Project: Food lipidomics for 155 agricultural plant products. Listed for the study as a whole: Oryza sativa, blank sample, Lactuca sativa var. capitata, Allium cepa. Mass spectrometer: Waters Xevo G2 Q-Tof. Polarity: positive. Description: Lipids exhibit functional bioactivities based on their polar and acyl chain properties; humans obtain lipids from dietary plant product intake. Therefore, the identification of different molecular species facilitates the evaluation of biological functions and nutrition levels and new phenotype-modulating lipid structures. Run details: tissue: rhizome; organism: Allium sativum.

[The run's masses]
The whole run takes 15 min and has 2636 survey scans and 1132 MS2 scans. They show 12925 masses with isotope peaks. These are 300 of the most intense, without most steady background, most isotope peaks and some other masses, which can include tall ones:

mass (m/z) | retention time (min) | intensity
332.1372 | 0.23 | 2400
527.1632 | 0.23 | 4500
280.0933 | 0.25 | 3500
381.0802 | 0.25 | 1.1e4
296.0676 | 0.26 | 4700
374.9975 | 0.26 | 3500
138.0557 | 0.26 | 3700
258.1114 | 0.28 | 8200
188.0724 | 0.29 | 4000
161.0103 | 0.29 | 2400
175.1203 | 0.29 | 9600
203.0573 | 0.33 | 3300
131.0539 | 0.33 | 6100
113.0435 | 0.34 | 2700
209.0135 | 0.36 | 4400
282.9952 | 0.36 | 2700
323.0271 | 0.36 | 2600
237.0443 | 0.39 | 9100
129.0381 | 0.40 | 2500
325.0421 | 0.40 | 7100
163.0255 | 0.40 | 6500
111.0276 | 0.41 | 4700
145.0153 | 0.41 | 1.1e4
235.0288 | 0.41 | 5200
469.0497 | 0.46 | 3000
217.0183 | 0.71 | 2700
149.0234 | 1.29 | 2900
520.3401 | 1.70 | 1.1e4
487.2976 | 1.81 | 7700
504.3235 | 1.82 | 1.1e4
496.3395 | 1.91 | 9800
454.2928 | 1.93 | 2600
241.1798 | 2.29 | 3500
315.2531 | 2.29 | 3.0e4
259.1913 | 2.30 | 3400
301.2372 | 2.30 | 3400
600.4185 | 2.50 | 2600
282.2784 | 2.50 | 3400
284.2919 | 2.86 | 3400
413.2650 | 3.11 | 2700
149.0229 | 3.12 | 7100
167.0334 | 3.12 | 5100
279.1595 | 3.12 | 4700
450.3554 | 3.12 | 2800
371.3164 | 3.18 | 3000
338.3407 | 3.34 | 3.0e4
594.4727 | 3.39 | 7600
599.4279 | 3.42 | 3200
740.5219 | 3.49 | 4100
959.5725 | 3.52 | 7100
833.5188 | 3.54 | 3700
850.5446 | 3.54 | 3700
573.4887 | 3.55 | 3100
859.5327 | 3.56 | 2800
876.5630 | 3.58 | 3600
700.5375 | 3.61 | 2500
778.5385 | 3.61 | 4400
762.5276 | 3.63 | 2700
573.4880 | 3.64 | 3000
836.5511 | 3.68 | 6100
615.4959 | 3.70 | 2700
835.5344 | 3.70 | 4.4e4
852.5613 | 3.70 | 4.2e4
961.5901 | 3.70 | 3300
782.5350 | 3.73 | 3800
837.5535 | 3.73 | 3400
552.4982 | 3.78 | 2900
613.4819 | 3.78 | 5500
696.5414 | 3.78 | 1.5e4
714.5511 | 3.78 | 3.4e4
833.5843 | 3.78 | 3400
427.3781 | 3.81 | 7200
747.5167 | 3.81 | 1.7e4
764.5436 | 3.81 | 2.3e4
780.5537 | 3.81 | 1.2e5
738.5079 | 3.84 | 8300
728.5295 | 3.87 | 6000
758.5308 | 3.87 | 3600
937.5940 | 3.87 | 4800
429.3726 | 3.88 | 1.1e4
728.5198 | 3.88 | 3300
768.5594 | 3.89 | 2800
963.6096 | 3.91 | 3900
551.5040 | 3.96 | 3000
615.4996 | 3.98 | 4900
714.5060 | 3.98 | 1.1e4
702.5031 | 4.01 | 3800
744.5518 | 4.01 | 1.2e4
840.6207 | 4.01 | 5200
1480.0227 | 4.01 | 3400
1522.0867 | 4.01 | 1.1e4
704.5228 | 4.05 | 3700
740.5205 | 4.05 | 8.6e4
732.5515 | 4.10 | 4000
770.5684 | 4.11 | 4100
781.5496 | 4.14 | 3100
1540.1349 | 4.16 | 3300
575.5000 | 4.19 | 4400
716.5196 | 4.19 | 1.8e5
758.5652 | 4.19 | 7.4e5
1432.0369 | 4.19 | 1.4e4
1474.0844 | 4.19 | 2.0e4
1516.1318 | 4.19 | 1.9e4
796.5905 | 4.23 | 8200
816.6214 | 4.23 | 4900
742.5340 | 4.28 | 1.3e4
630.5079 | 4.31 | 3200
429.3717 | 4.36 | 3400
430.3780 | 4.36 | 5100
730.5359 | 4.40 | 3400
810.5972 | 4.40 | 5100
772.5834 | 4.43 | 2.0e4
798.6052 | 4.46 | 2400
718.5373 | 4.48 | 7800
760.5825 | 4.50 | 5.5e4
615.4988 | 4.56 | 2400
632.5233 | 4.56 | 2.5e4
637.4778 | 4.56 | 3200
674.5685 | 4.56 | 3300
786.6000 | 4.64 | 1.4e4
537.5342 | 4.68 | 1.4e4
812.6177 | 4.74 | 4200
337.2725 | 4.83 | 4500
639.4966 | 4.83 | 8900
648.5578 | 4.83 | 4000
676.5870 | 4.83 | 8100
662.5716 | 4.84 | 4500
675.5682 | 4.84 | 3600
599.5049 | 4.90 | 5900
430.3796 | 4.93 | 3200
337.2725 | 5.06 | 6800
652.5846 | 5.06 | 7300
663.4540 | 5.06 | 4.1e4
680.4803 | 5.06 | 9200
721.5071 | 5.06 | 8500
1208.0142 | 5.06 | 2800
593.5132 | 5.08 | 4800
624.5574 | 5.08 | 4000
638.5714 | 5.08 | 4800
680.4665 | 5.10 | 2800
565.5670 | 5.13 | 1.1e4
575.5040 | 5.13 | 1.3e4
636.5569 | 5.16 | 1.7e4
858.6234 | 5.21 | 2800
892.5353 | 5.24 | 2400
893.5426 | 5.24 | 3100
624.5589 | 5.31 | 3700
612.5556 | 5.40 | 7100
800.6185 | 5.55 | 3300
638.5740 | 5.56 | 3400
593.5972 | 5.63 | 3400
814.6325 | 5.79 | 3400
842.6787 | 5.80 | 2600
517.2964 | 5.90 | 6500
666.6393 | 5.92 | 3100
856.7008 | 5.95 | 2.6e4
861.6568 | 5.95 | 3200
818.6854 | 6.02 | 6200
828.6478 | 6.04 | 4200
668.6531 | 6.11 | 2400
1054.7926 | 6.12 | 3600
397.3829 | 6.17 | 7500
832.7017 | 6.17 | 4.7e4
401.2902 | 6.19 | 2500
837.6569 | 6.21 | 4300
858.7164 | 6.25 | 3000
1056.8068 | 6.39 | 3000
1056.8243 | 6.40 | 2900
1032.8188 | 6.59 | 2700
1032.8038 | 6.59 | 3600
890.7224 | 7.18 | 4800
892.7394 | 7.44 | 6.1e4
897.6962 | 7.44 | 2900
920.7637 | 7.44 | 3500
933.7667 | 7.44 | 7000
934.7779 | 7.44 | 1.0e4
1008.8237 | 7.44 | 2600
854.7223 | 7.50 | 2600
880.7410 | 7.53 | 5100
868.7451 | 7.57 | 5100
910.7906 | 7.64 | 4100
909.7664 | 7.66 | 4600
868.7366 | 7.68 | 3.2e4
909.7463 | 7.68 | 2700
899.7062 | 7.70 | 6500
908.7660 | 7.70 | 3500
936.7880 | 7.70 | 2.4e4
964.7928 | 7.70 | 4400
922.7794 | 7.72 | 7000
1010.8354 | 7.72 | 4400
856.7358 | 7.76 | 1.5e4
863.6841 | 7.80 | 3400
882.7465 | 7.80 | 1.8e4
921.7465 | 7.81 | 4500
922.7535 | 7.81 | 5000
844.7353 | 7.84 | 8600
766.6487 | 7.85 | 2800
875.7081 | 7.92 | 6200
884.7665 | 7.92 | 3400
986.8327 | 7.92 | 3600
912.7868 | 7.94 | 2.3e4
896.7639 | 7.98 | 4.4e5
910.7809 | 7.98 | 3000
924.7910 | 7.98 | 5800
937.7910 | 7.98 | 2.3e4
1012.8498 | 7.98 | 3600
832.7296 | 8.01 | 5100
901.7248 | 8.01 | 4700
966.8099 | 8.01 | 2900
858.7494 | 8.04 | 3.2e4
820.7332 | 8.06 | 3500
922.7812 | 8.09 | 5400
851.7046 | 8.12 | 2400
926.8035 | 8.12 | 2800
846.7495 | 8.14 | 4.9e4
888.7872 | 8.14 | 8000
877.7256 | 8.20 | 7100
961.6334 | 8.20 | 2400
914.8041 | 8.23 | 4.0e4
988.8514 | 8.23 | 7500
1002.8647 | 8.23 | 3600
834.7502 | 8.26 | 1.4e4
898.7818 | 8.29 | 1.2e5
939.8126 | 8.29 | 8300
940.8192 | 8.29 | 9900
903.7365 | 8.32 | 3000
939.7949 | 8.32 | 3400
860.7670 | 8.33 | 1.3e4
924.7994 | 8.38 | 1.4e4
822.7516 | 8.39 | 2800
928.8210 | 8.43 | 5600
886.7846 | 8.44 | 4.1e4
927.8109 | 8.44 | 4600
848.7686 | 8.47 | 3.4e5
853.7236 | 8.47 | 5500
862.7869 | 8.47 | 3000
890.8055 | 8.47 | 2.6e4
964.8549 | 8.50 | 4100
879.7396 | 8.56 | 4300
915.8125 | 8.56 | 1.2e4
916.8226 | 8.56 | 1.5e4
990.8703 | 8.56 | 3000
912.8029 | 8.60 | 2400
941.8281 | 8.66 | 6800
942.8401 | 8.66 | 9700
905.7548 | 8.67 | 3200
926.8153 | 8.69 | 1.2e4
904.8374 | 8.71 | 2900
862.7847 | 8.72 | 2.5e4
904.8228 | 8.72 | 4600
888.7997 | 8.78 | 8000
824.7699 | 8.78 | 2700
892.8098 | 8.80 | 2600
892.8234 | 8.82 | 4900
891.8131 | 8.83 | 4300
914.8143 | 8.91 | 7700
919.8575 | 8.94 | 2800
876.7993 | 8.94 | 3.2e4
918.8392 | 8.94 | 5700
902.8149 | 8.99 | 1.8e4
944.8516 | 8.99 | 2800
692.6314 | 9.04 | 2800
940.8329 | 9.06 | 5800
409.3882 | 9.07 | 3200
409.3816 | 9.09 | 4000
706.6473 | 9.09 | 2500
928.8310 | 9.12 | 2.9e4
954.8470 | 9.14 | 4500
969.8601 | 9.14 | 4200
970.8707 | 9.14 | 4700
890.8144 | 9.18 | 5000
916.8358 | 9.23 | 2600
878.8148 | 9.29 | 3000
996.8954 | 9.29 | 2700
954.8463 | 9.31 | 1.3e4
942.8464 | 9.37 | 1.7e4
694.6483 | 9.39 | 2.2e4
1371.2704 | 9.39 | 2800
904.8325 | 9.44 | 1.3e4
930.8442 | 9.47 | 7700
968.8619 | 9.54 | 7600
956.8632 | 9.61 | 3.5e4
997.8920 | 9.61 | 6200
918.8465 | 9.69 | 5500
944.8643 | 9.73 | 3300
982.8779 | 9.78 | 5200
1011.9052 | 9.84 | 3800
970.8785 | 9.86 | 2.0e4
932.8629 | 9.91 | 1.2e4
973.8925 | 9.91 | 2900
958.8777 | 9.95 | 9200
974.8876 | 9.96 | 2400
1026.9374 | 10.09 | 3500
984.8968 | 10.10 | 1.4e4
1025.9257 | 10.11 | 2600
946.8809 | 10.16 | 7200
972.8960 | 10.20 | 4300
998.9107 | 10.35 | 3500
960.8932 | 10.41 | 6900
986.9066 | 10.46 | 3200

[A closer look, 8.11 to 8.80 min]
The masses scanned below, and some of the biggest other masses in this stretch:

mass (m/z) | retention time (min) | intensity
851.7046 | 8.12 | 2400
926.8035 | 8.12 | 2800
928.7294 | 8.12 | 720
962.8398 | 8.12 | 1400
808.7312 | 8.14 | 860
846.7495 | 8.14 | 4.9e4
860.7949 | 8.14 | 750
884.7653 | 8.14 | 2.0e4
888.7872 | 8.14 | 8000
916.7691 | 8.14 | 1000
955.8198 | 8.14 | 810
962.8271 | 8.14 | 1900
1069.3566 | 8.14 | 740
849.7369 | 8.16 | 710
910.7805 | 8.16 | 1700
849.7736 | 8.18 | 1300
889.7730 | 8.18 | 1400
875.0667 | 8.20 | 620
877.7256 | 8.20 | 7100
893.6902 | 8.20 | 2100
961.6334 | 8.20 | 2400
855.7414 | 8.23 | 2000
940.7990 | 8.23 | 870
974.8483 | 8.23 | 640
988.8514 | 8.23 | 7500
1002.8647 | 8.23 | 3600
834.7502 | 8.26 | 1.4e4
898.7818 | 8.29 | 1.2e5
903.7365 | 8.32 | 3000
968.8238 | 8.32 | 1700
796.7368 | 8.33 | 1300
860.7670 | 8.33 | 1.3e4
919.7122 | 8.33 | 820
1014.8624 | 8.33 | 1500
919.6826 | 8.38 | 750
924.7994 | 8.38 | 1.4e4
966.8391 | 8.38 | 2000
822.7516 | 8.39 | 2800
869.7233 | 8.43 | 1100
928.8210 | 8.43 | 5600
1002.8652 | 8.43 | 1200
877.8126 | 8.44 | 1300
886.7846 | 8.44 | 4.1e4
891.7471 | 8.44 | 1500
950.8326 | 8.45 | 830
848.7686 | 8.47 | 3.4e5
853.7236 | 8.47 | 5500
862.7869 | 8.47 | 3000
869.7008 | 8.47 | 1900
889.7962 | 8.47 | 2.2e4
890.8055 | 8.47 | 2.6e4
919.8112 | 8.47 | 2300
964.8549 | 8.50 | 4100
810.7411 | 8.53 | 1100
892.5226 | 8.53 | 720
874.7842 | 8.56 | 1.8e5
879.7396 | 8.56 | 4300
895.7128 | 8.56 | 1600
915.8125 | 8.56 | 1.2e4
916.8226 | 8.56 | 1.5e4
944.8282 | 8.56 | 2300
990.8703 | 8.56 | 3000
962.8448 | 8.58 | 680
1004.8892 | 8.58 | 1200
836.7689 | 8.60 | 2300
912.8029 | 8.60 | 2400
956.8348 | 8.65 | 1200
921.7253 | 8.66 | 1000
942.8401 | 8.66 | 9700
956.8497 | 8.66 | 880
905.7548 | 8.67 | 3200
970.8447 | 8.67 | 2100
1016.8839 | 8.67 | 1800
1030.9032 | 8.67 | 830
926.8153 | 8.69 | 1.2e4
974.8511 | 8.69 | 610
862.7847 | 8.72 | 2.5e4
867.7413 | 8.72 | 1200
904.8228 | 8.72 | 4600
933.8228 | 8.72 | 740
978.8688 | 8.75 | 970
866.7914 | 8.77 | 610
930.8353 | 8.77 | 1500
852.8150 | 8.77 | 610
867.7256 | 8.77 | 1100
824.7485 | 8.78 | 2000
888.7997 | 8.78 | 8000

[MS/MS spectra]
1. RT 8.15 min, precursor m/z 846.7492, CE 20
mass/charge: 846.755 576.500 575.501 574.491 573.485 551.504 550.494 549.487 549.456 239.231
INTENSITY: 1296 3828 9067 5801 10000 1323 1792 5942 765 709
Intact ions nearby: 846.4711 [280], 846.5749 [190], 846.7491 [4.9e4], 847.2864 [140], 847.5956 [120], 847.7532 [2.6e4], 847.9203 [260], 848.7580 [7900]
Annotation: Composition C53H100NO6+; not identified further. (p = 0.99). Likely class: Glycerolipids.
Annotated peaks: 549.487 C35H65O4+ | 551.504 C35H67O4+ | 573.485 C37H65O4+ | 575.501 C37H67O4+ | 576.500 C36H66NO4+ | 846.755 C53H100NO6+ precursor

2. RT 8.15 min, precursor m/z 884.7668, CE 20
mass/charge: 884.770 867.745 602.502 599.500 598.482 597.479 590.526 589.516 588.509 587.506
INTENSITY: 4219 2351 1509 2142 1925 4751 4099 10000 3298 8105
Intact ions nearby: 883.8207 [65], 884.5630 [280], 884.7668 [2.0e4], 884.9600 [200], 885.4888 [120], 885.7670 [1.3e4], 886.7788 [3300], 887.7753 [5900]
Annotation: Composition C56H102NO6+; not identified further. (p = 0.99). Likely class: Glycerolipids.
Annotated peaks: 587.506 C38H67O4+ | 589.516 C38H69O4+ | 590.526 C38H70O4+• | 597.479 C38H63NO4+• | 599.500 C39H67O4+ | 867.745 C56H99O6+ | 884.770 C56H102NO6+ precursor

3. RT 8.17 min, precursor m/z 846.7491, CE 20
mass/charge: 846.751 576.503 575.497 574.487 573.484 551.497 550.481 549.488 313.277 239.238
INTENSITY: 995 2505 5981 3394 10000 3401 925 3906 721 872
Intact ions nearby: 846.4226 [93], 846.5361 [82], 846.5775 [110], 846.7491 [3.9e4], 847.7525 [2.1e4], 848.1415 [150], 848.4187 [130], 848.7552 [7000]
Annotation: Composition C53H100NO6+; not identified further. (p = 0.99). Likely class: Glycerolipids.
Annotated peaks: 239.238 C16H31O+ | 549.488 C35H65O4+ | 550.481 C34H64NO4+ | 573.484 C37H65O4+ | 846.751 C53H100NO6+ precursor

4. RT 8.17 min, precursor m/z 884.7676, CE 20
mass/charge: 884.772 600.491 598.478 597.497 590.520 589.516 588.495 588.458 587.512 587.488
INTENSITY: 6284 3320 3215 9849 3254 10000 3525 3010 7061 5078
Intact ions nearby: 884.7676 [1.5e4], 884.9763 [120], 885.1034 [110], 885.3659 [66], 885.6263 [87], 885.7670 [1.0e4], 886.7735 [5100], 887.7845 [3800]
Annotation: Composition C56H102NO6+; not identified further. (p = 0.95). Likely class: Glycerolipids.
Annotated peaks: 587.488 C37H65NO4+• | 588.458 C36H62NO5+ | 588.495 C37H66NO4+ | 589.516 C38H69O4+ | 884.772 C56H102NO6+ precursor

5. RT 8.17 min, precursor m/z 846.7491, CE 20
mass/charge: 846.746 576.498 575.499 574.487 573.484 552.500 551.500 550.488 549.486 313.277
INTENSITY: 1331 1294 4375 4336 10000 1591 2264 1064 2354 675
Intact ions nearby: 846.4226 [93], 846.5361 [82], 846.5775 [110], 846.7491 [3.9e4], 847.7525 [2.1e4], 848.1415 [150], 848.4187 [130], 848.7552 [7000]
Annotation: Composition C53H100NO6+; not identified further. (p = 0.99). Likely class: Glycerolipids.
Annotated peaks: 549.486 C35H65O4+ | 551.500 C35H67O4+ | 552.500 C34H66NO4+ | 573.484 C37H65O4+ | 576.498 C36H66NO4+ | 846.746 C53H100NO6+ precursor

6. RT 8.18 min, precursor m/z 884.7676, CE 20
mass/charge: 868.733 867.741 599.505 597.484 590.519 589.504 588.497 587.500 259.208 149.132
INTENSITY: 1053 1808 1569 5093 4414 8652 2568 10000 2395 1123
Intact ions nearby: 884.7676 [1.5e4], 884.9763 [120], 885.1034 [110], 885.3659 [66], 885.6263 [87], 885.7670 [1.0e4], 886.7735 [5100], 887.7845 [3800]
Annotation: Composition C56H102NO6+; not identified further. (p = 0.94). Likely class: Glycerolipids.
Annotated peaks: 149.132 C11H17+ | 587.500 C38H67O4+ | 588.497 C37H66NO4+ | 589.504 C37H67NO4+• | 590.519 C37H68NO4+ | 597.484 C39H65O4+ | 599.505 C39H67O4+ | 867.741 C56H99O6+ | 868.733 C55H98NO6+

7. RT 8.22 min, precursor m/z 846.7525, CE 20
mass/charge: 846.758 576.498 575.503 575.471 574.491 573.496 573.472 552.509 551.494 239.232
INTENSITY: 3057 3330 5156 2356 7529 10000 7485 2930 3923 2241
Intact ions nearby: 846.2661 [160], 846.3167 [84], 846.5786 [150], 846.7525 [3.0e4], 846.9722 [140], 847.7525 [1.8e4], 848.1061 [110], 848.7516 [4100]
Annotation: Composition C53H100NO6+; not identified further. (p = 0.96). Likely class: Glycerolipids.
Annotated peaks: 573.472 C36H63NO4+• | 574.491 C37H66O4+• | 575.471 C36H63O5+ | 575.503 C37H67O4+ | 576.498 C36H66NO4+ | 846.758 C53H100NO6+ precursor

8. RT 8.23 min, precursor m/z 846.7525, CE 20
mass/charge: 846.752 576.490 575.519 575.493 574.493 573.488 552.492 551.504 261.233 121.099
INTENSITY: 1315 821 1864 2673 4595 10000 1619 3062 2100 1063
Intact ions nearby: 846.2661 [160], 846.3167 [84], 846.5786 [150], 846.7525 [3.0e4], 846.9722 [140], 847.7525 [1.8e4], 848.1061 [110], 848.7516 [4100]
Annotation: Composition C53H100NO6+; not identified further. (p = 0.99). Likely class: Glycerolipids.
Annotated peaks: 551.504 C35H67O4+ | 573.488 C37H65O4+ | 846.752 C53H100NO6+ precursor

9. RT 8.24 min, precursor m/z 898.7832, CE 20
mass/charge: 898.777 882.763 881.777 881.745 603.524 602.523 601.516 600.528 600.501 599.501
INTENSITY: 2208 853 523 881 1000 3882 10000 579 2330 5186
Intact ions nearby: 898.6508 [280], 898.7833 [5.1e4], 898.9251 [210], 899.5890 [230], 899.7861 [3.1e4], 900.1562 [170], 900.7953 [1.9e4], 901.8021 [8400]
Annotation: Composition C57H104NO6+; not identified further. (p = 1.00). Likely class: Glycerolipids.
Annotated peaks: 599.501 C39H67O4+ | 600.501 C38H66NO4+ | 601.516 C39H69O4+ | 602.523 C39H70O4+• | 898.777 C57H104NO6+ precursor

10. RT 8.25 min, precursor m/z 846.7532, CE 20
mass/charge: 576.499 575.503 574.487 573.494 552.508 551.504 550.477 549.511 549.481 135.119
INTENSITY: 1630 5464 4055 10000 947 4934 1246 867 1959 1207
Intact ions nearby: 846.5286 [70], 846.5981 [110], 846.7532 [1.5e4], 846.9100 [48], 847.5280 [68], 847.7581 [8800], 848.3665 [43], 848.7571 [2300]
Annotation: Composition C53H100NO6+; not identified further. (p = 0.99). Likely class: Glycerolipids.
Annotated peaks: 551.504 C35H67O4+ | 574.487 C36H64NO4+ | 575.503 C37H67O4+ | 576.499 C36H66NO4+

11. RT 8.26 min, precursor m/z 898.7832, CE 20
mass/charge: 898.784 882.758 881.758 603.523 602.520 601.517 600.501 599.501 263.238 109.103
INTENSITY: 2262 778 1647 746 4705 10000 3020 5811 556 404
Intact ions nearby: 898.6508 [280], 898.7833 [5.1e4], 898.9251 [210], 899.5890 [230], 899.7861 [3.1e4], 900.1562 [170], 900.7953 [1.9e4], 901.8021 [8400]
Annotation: Composition C57H104NO6+; not identified further. (p = 1.00). Likely class: Glycerolipids.
Annotated peaks: 263.238 C18H31O+ | 599.501 C39H67O4+ | 600.501 C38H66NO4+ | 601.517 C39H69O4+ | 881.758 C57H101O6+ | 882.758 C56H100NO6+ | 898.784 C57H104NO6+ precursor

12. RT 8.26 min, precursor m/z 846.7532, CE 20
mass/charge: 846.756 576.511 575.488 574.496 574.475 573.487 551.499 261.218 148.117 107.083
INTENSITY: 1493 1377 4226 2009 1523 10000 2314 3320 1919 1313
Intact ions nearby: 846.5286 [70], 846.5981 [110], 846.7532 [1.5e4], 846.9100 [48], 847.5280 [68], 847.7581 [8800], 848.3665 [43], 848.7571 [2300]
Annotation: Composition C53H100NO6+; not identified further. (p = 0.99). Likely class: Glycerolipids.
Annotated peaks: 573.487 C37H65O4+ | 574.496 C37H66O4+• | 575.488 C36H65NO4+• | 576.511 C37H68O4+• | 846.756 C53H100NO6+ precursor

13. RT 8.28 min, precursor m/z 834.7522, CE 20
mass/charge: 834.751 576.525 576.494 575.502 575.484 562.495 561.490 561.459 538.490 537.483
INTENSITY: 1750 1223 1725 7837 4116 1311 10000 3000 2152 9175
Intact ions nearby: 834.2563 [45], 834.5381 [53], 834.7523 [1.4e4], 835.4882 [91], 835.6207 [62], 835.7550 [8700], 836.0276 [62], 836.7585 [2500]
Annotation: Level 3: TG 49:2 | C52H96O6 | [M+NH4]+.
Annotated peaks: 561.490 C36H65O4+ | 575.502 C37H67O4+ | 834.751 C52H100NO6+ precursor

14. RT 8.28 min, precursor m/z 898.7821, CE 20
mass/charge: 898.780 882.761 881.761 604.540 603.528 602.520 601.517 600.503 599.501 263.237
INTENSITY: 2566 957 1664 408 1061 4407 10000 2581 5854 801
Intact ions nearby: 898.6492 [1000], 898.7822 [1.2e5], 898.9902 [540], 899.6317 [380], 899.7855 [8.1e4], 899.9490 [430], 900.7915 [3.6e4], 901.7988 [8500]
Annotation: Composition C57H104NO6+; not identified further. (p = 1.00). Likely class: Glycerolipids.
Annotated peaks: 263.237 C18H31O+ | 599.501 C39H67O4+ | 601.517 C39H69O4+ | 881.761 C57H101O6+ | 882.761 C56H100NO6+ | 898.780 C57H104NO6+ precursor

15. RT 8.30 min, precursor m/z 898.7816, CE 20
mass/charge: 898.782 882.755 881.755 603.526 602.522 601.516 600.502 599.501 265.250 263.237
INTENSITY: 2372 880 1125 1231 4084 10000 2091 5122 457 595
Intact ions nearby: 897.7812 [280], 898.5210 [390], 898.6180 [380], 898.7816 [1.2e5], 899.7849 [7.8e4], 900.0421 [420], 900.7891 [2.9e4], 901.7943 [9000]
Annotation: Composition C57H104NO6+; not identified further. (p = 1.00). Likely class: Glycerolipids.
Annotated peaks: 263.237 C18H31O+ | 599.501 C39H67O4+ | 601.516 C39H69O4+ | 881.755 C57H101O6+ | 882.755 C56H100NO6+ | 898.782 C57H104NO6+ precursor

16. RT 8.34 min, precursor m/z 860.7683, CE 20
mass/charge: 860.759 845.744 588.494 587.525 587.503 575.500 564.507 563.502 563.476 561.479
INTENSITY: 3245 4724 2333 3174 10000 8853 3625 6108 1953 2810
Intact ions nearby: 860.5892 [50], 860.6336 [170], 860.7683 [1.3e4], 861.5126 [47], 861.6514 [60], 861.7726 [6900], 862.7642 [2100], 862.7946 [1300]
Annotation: Composition C54H102NO6+; not identified further. (p = 0.98). Likely class: Glycerolipids.
Annotated peaks: 561.479 C35H63NO4+• | 563.502 C36H67O4+ | 575.500 C37H67O4+ | 587.503 C38H67O4+ | 587.525 C35H71O6+ | 845.744 C53H99NO6+•

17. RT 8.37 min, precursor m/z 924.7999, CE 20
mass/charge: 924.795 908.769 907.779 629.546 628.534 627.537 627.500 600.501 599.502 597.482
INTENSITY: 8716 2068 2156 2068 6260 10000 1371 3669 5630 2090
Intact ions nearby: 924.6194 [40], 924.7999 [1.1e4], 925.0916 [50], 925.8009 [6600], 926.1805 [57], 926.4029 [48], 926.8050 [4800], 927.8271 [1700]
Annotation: Composition C59H106NO6+; not identified further. (p = 1.00). Likely class: Glycerolipids.
Annotated peaks: 599.502 C39H67O4+ | 600.501 C38H66NO4+ | 627.500 C40H67O5+ | 627.537 C41H71O4+ | 628.534 C40H70NO4+ | 629.546 C41H73O4+ | 907.779 C59H103O6+ | 908.769 C58H102NO6+ | 924.795 C59H106NO6+ precursor

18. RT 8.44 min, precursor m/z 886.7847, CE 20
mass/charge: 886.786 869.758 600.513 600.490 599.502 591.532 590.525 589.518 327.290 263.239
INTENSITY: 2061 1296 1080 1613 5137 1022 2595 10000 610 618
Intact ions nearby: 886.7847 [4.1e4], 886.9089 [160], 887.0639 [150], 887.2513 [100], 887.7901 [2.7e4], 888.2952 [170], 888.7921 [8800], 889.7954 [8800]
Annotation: [M+NH4]+ of TG 53:4, C56H100O6 (rule-based lipid annotation). Sum composition; the individual chains are not resolved.
Annotated peaks: 327.290 C20H39O3+ | 589.518 C38H69O4+ | 590.525 C38H70O4+• | 591.532 C38H71O4+ | 599.502 C39H67O4+ | 600.513 C39H68O4+• | 869.758 C56H101O6+ | 886.786 C56H104NO6+ precursor

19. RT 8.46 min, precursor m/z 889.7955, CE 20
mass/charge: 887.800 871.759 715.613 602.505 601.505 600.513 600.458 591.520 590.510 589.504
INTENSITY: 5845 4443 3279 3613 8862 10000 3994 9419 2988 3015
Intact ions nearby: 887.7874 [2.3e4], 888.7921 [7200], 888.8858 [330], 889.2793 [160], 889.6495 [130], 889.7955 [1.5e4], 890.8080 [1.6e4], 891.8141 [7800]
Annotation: Composition C55H105N2O6+; not identified further. Another ion of the same compound would help confirm this. (p = 0.97).
Annotated peaks: 589.504 C37H67NO4+• | 591.520 C37H69NO4+• | 600.513 C39H68O4+• | 601.505 C38H67NO4+• | 602.505 C37H66N2O4+• | 715.613 C45H81NO5+• | 871.759 C55H101NO6+•

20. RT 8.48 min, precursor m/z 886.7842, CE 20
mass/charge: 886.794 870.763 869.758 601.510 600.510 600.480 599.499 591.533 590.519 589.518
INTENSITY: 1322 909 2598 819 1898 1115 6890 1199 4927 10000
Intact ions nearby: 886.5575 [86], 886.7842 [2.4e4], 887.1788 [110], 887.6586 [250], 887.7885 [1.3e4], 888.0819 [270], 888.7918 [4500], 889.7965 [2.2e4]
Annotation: Composition C56H104NO6+; not identified further. (p = 1.00). Likely class: Glycerolipids.
Annotated peaks: 589.518 C38H69O4+ | 591.533 C38H71O4+ | 600.510 C39H68O4+• | 869.758 C56H101O6+ | 886.794 C56H104NO6+ precursor

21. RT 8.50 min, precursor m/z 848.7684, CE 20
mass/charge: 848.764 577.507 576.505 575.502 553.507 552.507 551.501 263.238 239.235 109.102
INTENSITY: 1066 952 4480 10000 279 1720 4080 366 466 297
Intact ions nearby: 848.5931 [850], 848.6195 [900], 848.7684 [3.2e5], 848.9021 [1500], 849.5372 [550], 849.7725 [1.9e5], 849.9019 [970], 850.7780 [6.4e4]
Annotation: triacylglycerol; TG 50:2; C53H98O6; [M+NH4]+.
Annotated peaks: 239.235 C16H31O+ | 551.501 C35H67O4+ | 575.502 C37H67O4+ | 848.764 C53H102NO6+ precursor

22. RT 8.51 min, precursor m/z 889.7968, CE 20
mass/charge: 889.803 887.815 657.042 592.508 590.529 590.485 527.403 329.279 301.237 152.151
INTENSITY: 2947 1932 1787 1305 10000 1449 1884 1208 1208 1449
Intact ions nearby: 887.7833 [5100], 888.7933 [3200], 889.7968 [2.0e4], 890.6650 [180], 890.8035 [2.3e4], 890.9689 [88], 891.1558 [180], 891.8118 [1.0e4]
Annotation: Composition C55H105N2O6+; not identified further. Another ion of the same compound would help confirm this. (p = 0.90).
Annotated peaks: 301.237 C17H33O4+ | 329.279 C18H37N2O3+ | 527.403 C29H55N2O6+ | 590.529 C38H70O4+• | 592.508 C37H68O5+• | 889.803 C55H105N2O6+ precursor

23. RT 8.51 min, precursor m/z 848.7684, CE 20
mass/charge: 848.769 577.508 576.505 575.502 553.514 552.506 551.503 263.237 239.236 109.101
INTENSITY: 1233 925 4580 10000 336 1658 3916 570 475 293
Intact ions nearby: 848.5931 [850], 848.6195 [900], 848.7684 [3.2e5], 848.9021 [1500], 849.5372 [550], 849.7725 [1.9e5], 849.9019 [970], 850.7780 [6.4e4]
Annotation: Lipid: TG 50:2 (C53H98O6, [M+NH4]+).
Annotated peaks: 239.236 C16H31O+ | 263.237 C18H31O+ | 551.503 C35H67O4+ | 575.502 C37H67O4+ | 848.769 C53H102NO6+ precursor

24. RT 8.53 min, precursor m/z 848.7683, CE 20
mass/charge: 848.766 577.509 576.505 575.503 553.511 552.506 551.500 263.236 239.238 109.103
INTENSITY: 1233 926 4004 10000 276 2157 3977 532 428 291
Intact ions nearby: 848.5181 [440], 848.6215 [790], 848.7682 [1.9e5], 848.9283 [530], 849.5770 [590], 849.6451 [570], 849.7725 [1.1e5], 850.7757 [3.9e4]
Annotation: [M+NH4]+ of TG 50:2, C53H98O6 (rule-based lipid annotation).
Annotated peaks: 239.238 C16H31O+ | 263.236 C18H31O+ | 551.500 C35H67O4+ | 575.503 C37H67O4+ | 848.766 C53H102NO6+ precursor

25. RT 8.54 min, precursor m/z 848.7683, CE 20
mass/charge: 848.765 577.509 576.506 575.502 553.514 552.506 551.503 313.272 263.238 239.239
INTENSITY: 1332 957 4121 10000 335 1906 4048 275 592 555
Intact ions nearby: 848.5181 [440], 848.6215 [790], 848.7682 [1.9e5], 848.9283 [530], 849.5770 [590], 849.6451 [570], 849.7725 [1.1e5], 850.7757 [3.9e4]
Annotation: triacylglycerol; TG 50:2; C53H98O6; [M+NH4]+.
Annotated peaks: 263.238 C18H31O+ | 551.503 C35H67O4+ | 575.502 C37H67O4+ | 848.765 C53H102NO6+ precursor

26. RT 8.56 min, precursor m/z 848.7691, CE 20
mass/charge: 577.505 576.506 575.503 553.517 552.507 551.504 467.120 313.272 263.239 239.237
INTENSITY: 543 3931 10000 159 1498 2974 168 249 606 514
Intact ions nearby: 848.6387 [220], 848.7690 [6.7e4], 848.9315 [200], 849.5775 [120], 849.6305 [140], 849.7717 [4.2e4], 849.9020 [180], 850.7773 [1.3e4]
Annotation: triacylglycerol; TG 50:2; C53H98O6; [M+NH4]+.
Annotated peaks: 239.237 C16H31O+ | 551.504 C35H67O4+ | 575.503 C37H67O4+

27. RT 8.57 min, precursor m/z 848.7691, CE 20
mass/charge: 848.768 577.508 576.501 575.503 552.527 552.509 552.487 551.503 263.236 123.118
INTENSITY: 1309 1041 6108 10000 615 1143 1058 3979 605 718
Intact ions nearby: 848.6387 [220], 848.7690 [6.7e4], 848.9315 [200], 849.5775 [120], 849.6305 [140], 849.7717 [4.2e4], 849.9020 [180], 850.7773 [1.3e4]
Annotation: Composition C53H102NO6+; not identified further. (p = 0.99). Likely class: Glycerolipids.
Annotated peaks: 263.236 C18H31O+ | 551.503 C35H67O4+ | 575.503 C37H67O4+ | 576.501 C36H66NO4+ | 577.508 C36H67NO4+• | 848.768 C53H102NO6+ precursor

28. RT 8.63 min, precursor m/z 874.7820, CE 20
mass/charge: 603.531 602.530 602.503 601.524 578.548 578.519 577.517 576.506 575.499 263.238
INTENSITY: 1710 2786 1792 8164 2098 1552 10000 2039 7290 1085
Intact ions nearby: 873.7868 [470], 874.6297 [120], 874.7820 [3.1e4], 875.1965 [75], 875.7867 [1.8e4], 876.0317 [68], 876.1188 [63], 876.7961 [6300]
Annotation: Composition C55H104NO6+; not identified further. (p = 1.00). Likely class: Glycerolipids.
Annotated peaks: 263.238 C18H31O+ | 577.517 C37H69O4+ | 578.548 C37H72NO3+ | 601.524 C39H69O4+

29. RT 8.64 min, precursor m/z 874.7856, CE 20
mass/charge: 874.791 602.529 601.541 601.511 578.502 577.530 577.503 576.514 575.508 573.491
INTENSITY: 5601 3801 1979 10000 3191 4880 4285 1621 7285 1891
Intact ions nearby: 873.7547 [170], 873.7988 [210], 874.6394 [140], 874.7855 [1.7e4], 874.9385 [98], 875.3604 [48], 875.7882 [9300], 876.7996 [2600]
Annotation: Composition C55H104NO6+; not identified further. (p = 0.97). Likely class: Glycerolipids.
Annotated peaks: 573.491 C37H65O4+ | 575.508 C37H67O4+ | 576.514 C37H68O4+• | 577.503 C36H67NO4+• | 601.511 C38H67NO4+• | 601.541 C36H73O6+ | 602.529 C39H70O4+• | 874.791 C55H104NO6+ precursor

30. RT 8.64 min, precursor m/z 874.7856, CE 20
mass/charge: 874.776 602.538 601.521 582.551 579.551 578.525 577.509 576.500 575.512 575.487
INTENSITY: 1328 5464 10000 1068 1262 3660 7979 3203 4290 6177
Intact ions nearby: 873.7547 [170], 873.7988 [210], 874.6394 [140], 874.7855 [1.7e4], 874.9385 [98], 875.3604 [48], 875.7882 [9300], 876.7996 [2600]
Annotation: Composition C55H104NO6+; not identified further. (p = 0.98). Likely class: Glycerolipids.
Annotated peaks: 575.487 C36H65NO4+• | 576.500 C36H66NO4+ | 577.509 C36H67NO4+• | 601.521 C39H69O4+ | 602.538 C35H72NO6+ | 874.776 C55H104NO6+ precursor

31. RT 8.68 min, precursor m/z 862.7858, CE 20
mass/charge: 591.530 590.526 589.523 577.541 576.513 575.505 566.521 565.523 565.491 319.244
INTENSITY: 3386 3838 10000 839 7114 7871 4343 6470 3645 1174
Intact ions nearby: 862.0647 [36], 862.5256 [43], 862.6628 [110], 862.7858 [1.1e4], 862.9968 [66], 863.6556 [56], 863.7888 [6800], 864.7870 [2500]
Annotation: [M+NH4]+ of TG 51:2, C54H100O6 (rule-based lipid annotation).
Annotated peaks: 319.244 C24H31+ | 565.523 C36H69O4+ | 575.505 C37H67O4+ | 576.513 C37H68O4+• | 589.523 C38H69O4+

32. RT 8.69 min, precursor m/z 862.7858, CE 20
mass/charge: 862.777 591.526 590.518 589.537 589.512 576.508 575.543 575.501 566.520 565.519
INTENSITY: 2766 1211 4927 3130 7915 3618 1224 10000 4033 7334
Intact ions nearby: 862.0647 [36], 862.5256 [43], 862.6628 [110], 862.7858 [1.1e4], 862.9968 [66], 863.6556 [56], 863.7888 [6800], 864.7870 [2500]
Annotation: Composition C54H104NO6+; not identified further. (p = 0.99). Likely class: Glycerolipids.
Annotated peaks: 565.519 C36H69O4+ | 575.501 C37H67O4+ | 575.543 C38H71O3+ | 576.508 C37H68O4+• | 589.537 C35H73O6+ | 590.518 C37H68NO4+ | 591.526 C37H69NO4+• | 862.777 C54H104NO6+ precursor

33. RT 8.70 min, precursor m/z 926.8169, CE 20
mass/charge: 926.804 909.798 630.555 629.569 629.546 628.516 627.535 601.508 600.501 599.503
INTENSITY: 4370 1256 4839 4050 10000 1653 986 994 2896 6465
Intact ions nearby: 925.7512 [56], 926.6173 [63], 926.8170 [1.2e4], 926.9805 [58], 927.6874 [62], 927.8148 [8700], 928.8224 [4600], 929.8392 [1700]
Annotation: Composition C59H108NO6+; not identified further. (p = 1.00). Likely class: Glycerolipids.
Annotated peaks: 599.503 C39H67O4+ | 600.501 C38H66NO4+ | 627.535 C41H71O4+ | 629.546 C41H73O4+ | 629.569 C38H77O6+ | 630.555 C41H74O4+• | 909.798 C59H105O6+

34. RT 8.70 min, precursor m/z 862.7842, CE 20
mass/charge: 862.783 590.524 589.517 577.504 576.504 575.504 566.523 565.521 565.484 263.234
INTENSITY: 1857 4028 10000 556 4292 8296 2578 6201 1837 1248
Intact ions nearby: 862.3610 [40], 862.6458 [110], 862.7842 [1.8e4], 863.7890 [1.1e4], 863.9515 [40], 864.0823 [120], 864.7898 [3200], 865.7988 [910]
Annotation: Level 3: TG 51:2 | C54H100O6 | [M+NH4]+.
Annotated peaks: 565.484 C35H65O5+ | 565.521 C36H69O4+ | 575.504 C37H67O4+ | 589.517 C38H69O4+ | 590.524 C38H70O4+• | 862.783 C54H104NO6+ precursor

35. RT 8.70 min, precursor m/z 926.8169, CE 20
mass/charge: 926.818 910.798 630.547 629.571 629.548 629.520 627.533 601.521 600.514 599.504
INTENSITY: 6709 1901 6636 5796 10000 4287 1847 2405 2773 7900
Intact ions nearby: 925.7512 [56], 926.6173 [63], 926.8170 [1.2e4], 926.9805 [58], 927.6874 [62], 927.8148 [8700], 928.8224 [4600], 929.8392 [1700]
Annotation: Composition C59H108NO6+; not identified further. (p = 0.97). Likely class: Glycerolipids.
Annotated peaks: 599.504 C39H67O4+ | 600.514 C39H68O4+• | 601.521 C39H69O4+ | 627.533 C41H71O4+ | 629.548 C41H73O4+ | 629.571 C38H77O6+ | 630.547 C40H72NO4+ | 910.798 C59H106O6+• | 926.818 C59H108NO6+ precursor

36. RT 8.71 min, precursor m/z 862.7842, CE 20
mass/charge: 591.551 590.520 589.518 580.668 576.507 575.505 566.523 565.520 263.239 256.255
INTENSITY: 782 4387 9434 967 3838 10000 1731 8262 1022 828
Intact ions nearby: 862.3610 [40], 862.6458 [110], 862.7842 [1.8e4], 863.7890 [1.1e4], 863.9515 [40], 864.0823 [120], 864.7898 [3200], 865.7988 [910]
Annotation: Level 3: TG 51:2 | C54H100O6 | [M+NH4]+.
Annotated peaks: 565.520 C36H69O4+ | 575.505 C37H67O4+ | 589.518 C38H69O4+

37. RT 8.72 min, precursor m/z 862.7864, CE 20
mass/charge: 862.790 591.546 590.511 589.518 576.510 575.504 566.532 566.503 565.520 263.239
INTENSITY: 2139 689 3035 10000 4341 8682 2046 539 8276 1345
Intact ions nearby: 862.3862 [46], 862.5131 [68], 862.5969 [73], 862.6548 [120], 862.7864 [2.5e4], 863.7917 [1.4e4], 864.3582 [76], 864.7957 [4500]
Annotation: Composition C54H104NO6+; not identified further. (p = 0.99). Likely class: Glycerolipids.
Annotated peaks: 263.239 C18H31O+ | 565.520 C36H69O4+ | 575.504 C37H67O4+ | 576.510 C37H68O4+• | 589.518 C38H69O4+ | 590.511 C37H68NO4+ | 862.790 C54H104NO6+ precursor

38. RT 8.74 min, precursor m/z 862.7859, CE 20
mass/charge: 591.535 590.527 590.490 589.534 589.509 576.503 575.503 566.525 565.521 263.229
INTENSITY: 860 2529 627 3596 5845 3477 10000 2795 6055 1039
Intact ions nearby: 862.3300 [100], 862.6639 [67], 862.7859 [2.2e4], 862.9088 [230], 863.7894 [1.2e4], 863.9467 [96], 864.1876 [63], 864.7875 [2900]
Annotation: Composition C54H104NO6+; not identified further. (p = 0.99). Likely class: Glycerolipids.
Annotated peaks: 565.521 C36H69O4+ | 575.503 C37H67O4+ | 589.509 C37H67NO4+• | 590.527 C38H70O4+• | 591.535 C38H71O4+

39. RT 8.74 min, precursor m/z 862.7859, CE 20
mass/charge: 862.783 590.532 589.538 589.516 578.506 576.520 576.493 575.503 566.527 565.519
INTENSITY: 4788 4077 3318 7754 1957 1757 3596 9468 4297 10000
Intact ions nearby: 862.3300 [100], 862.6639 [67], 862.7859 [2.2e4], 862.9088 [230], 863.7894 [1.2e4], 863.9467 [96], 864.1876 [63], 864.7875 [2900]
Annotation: Composition C54H104NO6+; not identified further. (p = 0.97). Likely class: Glycerolipids.
Annotated peaks: 565.519 C36H69O4+ | 575.503 C37H67O4+ | 576.520 C33H70NO6+ | 589.516 C38H69O4+ | 589.538 C35H73O6+ | 590.532 C34H72NO6+ | 862.783 C54H104NO6+ precursor

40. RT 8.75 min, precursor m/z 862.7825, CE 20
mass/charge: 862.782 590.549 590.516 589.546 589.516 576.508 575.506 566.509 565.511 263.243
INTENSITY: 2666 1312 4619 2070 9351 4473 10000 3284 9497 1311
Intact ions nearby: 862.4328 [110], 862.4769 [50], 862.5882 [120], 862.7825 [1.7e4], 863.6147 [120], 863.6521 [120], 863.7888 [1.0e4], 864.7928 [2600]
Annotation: Composition C54H104NO6+; not identified further. (p = 0.99). Likely class: Glycerolipids.
Annotated peaks: 575.506 C37H67O4+ | 589.516 C38H69O4+ | 589.546 C38H71NO3+• | 590.549 C38H72NO3+ | 862.782 C54H104NO6+ precursor

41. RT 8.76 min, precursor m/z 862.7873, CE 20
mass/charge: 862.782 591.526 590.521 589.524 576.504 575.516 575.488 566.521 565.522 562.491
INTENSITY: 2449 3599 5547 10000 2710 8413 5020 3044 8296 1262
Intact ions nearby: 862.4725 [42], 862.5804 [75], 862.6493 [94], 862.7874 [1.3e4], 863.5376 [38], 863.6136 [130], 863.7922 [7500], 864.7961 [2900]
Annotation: Composition C54H104NO6+; not identified further. (p = 0.97). Likely class: Glycerolipids.
Annotated peaks: 562.491 C36H66O4+• | 565.522 C36H69O4+ | 575.488 C36H65NO4+• | 591.526 C37H69NO4+• | 862.782 C54H104NO6+ precursor

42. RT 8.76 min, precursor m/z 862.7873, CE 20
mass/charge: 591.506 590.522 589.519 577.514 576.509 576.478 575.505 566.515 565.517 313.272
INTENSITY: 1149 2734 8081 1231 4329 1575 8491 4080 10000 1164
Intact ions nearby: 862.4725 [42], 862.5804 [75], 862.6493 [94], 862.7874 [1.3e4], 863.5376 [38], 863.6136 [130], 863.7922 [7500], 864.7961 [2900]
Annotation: Composition C54H104NO6+; not identified further. (p = 0.99). Likely class: Glycerolipids.
Annotated peaks: 313.272 C19H37O3+ | 565.517 C36H69O4+ | 566.515 C35H68NO4+ | 575.505 C37H67O4+ | 576.478 C36H64O5+• | 576.509 C37H68O4+• | 589.519 C38H69O4+

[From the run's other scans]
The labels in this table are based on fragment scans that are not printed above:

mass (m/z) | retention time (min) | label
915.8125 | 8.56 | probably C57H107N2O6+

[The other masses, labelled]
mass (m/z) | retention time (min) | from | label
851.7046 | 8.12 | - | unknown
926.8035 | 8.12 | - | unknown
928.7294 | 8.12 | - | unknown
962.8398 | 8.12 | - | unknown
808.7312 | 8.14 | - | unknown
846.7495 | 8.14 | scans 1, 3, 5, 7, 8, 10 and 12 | C53H100NO6+
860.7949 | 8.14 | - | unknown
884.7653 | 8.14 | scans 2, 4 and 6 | C56H102NO6+
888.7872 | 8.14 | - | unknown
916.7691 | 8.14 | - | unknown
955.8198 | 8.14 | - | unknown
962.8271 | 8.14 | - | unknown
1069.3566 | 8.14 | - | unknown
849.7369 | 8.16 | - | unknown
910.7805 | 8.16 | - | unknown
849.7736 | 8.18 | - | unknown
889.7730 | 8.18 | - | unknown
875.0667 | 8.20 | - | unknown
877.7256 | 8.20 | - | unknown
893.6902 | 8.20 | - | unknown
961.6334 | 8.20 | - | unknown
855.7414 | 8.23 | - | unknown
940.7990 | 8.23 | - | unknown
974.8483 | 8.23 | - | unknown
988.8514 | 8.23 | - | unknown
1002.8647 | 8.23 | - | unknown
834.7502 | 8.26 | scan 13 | TG 49:2, C52H96O6 [M+NH4]+
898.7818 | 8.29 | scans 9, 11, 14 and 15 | C57H104NO6+
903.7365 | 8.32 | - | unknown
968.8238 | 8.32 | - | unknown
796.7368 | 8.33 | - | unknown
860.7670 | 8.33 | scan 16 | C54H102NO6+
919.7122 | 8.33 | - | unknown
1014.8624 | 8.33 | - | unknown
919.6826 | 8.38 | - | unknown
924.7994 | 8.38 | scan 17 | C59H106NO6+
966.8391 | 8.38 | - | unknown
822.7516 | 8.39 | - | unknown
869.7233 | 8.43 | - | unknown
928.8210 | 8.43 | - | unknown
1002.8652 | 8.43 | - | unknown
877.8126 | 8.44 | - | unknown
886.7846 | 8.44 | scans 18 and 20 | TG 53:4, C56H100O6 [M+NH4]+
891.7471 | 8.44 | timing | probably [M+Na]+ of the molecule that gives 886.7846 (TG 53:4)
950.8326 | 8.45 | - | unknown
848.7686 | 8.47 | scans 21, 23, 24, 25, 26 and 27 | TG 50:2, C53H98O6 [M+NH4]+
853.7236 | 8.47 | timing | probably [M+Na]+ of the molecule that gives 848.7686 (TG 50:2)
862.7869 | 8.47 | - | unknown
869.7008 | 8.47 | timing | probably [M+K]+ of the molecule that gives 848.7686 (TG 50:2)
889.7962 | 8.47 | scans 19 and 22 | probably C55H105N2O6+
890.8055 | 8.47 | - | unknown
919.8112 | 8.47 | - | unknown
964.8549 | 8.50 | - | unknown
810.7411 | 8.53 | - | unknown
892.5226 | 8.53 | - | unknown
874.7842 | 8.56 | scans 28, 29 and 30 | C55H104NO6+, which with 879.7396 and 895.7128 fits [M+NH4]+ of C55H100O6
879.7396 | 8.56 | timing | probably [M+Na]+ of the molecule that gives 874.7842 (C55H100O6)
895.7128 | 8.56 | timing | probably [M+K]+ of the molecule that gives 874.7842 (C55H100O6)
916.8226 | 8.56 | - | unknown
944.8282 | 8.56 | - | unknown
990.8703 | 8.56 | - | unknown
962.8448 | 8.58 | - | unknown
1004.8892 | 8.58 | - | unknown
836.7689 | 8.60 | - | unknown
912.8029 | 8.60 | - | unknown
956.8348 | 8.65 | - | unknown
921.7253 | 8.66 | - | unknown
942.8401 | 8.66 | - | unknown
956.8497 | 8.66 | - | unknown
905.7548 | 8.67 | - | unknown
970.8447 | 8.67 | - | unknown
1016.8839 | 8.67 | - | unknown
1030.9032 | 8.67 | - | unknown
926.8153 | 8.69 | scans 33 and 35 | C59H108NO6+
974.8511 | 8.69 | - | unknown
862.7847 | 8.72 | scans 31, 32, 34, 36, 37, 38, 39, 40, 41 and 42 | TG 51:2, C54H100O6 [M+NH4]+
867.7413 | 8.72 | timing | probably [M+Na]+ of the molecule that gives 862.7847 (TG 51:2)
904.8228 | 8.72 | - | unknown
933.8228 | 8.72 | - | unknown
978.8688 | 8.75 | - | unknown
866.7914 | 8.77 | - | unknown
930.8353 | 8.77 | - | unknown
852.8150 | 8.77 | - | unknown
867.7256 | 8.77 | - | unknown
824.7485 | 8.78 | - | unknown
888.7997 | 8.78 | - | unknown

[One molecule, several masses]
- At 8.44 min, 2 masses probably come from one molecule, TG 53:4 (C56H100O6): 886.7846 [M+NH4]+ and 891.7471 [M+Na]+.
- At 8.47 min, 3 masses probably come from one molecule, TG 50:2 (C53H98O6): 848.7686 [M+NH4]+, 853.7236 [M+Na]+ and 869.7008 [M+K]+.
- At 8.56 min, 3 masses probably come from one molecule, C55H100O6: 874.7842 [M+NH4]+, 879.7396 [M+Na]+ and 895.7128 [M+K]+.
- At 8.72 min, 2 masses probably come from one molecule, TG 51:2 (C54H100O6): 862.7847 [M+NH4]+ and 867.7413 [M+Na]+.